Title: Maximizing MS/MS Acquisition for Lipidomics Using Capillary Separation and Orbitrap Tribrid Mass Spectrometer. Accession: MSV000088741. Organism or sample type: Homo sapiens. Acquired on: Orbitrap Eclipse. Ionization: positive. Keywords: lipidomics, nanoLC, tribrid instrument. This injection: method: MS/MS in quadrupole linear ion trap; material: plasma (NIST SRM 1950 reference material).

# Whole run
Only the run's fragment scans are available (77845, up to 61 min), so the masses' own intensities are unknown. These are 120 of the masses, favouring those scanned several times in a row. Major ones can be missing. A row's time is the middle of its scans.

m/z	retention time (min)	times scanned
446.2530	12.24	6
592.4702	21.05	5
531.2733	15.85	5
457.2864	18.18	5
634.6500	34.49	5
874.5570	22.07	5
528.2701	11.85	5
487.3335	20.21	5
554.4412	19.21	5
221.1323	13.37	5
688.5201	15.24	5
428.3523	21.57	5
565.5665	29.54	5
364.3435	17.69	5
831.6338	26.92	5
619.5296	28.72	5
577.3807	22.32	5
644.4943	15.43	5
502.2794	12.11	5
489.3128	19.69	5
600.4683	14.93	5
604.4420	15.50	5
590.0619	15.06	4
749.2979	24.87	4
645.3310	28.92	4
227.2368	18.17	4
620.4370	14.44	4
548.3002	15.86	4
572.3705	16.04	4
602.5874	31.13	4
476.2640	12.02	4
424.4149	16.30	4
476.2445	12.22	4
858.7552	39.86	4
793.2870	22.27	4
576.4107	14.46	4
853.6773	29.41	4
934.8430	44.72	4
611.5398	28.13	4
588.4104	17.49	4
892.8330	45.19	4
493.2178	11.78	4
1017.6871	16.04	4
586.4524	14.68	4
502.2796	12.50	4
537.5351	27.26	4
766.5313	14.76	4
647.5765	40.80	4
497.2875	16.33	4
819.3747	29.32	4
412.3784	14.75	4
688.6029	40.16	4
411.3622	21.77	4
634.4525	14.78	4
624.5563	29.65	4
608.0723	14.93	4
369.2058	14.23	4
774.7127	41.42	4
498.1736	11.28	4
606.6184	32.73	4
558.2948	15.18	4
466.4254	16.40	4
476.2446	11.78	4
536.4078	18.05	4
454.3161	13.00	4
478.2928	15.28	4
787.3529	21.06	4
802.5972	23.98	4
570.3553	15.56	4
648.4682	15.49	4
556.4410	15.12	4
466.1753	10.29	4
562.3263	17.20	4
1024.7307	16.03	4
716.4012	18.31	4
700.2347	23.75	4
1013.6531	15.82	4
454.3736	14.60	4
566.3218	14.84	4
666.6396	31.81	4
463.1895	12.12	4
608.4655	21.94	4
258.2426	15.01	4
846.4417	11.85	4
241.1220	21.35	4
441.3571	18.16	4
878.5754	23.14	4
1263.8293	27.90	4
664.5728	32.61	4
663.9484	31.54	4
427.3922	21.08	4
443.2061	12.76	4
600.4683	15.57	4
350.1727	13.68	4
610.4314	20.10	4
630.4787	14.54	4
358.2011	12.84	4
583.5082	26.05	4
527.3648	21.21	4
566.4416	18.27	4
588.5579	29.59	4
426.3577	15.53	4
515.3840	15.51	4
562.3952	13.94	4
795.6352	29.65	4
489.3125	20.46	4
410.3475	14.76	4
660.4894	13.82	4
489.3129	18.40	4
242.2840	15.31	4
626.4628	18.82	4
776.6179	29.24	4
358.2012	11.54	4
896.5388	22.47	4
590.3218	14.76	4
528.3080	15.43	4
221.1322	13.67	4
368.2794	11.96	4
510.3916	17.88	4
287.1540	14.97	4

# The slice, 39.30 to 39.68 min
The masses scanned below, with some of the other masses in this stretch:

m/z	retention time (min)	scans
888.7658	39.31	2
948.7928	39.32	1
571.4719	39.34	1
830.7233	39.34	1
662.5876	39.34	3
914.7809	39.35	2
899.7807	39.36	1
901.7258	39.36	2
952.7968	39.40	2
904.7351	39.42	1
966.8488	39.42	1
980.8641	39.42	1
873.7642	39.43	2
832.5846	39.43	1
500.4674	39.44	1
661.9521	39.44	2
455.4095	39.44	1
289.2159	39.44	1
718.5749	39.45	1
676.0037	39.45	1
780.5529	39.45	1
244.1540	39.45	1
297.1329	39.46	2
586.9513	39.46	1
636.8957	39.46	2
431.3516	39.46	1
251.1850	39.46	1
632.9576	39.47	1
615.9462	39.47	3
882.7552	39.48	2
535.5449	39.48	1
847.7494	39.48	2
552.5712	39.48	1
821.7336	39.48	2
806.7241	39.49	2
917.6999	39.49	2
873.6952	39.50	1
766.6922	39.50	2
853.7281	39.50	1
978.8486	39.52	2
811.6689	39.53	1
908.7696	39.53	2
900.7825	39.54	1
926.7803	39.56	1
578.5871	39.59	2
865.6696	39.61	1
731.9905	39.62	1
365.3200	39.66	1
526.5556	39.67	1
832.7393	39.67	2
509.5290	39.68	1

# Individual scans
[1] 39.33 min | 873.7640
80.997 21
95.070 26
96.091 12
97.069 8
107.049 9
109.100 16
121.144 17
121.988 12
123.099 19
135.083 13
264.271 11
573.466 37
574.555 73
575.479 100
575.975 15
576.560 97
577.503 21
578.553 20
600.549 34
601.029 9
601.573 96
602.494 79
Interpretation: Ion formula probably C54H101N2O6+. Another ion of the same compound would help confirm this.

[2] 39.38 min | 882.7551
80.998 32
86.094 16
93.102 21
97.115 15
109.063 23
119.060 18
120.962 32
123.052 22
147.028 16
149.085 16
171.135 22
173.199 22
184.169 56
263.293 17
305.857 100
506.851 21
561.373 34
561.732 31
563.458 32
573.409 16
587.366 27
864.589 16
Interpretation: Ion formula probably C56H100NO6+. Much of the strong signal is not assigned to this ion.

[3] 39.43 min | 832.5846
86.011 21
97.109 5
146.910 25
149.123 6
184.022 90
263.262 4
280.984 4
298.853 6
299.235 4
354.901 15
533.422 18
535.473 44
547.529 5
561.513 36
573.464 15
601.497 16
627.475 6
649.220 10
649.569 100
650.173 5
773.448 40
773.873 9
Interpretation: A weak lead: PC 40:7, C48H82NO8P, [M+H]+.
Assigned peaks:
  601.497 C42H65O2+
  535.473 C37H61NO+•
  533.422 C36H55NO2+•
  299.235 C21H31O+

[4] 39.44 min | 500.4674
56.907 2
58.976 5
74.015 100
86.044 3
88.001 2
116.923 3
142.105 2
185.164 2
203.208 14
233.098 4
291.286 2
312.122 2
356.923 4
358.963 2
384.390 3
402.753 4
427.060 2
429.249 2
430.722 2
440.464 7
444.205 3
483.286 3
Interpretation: Ion formula probably C30H62NO4+.

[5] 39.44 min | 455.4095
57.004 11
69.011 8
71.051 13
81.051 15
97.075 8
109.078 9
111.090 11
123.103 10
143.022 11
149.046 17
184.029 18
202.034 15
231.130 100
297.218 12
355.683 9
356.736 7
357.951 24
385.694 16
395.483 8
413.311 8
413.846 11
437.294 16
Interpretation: Ion formula probably C28H55O4+. Another ion of the same compound would help confirm this. Much of the strong signal is not assigned to this ion.

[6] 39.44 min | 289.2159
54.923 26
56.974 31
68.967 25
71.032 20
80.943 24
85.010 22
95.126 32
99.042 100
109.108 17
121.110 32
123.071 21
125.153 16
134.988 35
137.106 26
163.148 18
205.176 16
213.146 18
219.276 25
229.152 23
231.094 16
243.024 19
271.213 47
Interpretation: No formula scored well. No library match.

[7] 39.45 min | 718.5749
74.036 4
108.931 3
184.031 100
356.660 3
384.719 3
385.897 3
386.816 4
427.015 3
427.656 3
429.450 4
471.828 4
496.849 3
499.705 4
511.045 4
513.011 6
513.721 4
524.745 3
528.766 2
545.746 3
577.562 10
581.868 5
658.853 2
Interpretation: Probably PE O-35:1, C40H80NO7P, as [M+H]+.

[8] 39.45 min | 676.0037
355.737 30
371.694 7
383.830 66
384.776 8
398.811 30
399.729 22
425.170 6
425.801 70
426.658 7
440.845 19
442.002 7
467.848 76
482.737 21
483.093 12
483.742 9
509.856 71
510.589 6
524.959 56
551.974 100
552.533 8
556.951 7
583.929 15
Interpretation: Likely inorganic or metal-containing ion.

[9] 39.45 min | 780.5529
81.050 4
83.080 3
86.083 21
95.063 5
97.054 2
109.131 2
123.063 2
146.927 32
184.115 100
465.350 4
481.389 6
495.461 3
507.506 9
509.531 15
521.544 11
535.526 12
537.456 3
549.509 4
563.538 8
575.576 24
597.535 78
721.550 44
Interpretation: Ion formula probably C44H79NO8P+. This scan alone may not settle the call.

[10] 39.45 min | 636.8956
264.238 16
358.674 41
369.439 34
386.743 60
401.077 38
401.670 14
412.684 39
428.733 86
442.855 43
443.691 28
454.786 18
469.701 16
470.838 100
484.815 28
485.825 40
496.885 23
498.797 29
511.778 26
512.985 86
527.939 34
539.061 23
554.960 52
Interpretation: Likely inorganic or metal-containing ion.

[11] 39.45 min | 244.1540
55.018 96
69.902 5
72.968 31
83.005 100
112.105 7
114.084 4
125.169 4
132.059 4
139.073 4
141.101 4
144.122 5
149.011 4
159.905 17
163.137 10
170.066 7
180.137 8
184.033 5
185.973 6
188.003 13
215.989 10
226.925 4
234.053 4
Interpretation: Ion formula probably C12H22NO4+. Much of the strong signal is not assigned to this ion.

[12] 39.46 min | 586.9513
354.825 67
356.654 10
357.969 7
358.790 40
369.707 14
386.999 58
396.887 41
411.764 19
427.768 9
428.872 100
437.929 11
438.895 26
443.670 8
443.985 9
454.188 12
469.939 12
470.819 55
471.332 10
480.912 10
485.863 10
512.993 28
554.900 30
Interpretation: Likely inorganic or metal-containing ion.

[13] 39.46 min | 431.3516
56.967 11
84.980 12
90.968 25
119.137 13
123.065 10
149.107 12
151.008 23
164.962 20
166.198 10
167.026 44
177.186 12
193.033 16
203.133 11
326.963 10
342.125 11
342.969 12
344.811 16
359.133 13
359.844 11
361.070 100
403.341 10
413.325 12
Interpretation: No formula scored well. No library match.

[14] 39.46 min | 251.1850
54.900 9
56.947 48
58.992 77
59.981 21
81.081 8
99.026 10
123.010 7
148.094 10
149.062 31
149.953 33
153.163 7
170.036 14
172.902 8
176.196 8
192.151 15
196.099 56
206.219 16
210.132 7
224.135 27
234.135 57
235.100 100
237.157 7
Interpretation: No formula scored well. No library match.

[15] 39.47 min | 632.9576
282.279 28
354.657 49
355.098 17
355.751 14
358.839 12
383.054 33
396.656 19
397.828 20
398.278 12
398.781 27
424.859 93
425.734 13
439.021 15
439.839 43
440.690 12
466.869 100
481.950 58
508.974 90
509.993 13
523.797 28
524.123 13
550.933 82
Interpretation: Likely inorganic or metal-containing ion.

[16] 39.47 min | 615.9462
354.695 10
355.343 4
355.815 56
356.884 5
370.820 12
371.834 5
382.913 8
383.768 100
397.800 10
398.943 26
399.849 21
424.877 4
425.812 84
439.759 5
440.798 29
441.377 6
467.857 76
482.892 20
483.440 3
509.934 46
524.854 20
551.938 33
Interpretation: Likely inorganic or metal-containing ion.

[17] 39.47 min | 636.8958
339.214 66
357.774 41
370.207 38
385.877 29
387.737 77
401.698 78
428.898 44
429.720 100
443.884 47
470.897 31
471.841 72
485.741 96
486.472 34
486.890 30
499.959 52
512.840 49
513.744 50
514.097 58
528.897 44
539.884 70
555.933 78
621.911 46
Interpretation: Likely inorganic or metal-containing ion.

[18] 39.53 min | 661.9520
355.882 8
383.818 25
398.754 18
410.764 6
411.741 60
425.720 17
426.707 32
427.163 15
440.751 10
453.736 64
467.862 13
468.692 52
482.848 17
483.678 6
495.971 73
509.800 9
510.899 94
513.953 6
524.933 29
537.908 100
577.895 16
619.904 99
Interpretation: Likely inorganic or metal-containing ion.

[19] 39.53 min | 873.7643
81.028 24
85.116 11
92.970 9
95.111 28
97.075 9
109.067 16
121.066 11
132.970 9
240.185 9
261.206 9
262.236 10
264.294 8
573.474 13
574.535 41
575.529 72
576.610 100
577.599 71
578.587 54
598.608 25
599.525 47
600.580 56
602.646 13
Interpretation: Ion formula probably C54H101N2O6+. Another ion of the same compound would help confirm this.

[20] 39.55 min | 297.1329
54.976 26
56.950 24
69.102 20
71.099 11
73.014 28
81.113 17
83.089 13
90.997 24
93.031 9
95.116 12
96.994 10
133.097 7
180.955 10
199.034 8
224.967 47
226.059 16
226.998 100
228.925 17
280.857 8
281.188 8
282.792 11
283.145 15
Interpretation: No formula scored well. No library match.

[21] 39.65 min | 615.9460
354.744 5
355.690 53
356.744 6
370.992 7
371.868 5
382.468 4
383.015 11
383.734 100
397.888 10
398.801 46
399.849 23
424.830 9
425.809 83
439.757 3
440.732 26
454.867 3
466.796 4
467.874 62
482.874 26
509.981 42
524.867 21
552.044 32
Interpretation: Likely inorganic or metal-containing ion.

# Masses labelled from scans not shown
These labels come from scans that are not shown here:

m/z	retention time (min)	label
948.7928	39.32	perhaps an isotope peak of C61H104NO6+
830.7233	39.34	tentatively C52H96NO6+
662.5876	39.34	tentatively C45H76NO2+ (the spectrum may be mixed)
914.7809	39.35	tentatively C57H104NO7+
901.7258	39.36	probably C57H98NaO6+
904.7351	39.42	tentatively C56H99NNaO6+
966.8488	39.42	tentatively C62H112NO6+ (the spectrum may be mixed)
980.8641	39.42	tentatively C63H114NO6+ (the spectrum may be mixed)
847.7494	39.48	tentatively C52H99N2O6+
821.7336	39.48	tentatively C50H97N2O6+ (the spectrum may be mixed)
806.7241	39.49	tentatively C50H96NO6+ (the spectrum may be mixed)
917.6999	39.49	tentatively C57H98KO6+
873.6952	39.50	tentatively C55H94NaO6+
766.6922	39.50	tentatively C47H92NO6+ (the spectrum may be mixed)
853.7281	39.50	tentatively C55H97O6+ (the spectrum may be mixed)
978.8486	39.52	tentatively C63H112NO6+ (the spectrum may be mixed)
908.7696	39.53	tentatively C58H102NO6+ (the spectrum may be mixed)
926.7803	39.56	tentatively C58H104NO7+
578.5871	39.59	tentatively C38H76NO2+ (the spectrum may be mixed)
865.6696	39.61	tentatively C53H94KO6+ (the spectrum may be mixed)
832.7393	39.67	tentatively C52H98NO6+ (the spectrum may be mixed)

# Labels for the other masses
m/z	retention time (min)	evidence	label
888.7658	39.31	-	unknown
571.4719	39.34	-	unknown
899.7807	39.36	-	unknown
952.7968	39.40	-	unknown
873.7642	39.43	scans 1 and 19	tentatively C54H101N2O6+
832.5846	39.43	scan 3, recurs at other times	tentatively PC 40:7, C48H82NO8P [M+H]+ (perhaps background, or a peak's tail)
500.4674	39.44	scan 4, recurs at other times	tentatively C30H62NO4+ (perhaps background, or a peak's tail)
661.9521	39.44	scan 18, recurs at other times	probably an inorganic or metal-containing ion (perhaps background, or a peak's tail)
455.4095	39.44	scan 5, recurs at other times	tentatively C28H55O4+ (the spectrum may be mixed) (perhaps background, or a peak's tail)
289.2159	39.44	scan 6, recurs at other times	unknown (perhaps background, or a peak's tail)
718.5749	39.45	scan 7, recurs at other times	likely PE O-35:1, C40H80NO7P [M+H]+ (perhaps background, or a peak's tail)
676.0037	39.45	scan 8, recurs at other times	probably an inorganic or metal-containing ion (perhaps background, or a peak's tail)
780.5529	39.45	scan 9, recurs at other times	tentatively C44H79NO8P+ (perhaps background, or a peak's tail)
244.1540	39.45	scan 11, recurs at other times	tentatively C12H22NO4+ (the spectrum may be mixed) (perhaps background, or a peak's tail)
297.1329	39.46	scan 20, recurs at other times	unknown (perhaps background, or a peak's tail)
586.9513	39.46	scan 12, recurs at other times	probably an inorganic or metal-containing ion (perhaps background, or a peak's tail)
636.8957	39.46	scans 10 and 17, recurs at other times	probably an inorganic or metal-containing ion (perhaps background, or a peak's tail)
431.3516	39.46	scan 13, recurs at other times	unknown (perhaps background, or a peak's tail)
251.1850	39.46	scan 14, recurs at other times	unknown (perhaps background, or a peak's tail)
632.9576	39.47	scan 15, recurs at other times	probably an inorganic or metal-containing ion (perhaps background, or a peak's tail)
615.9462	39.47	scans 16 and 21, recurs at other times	probably an inorganic or metal-containing ion (perhaps background, or a peak's tail)
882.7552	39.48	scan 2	tentatively C56H100NO6+ (the spectrum may be mixed)
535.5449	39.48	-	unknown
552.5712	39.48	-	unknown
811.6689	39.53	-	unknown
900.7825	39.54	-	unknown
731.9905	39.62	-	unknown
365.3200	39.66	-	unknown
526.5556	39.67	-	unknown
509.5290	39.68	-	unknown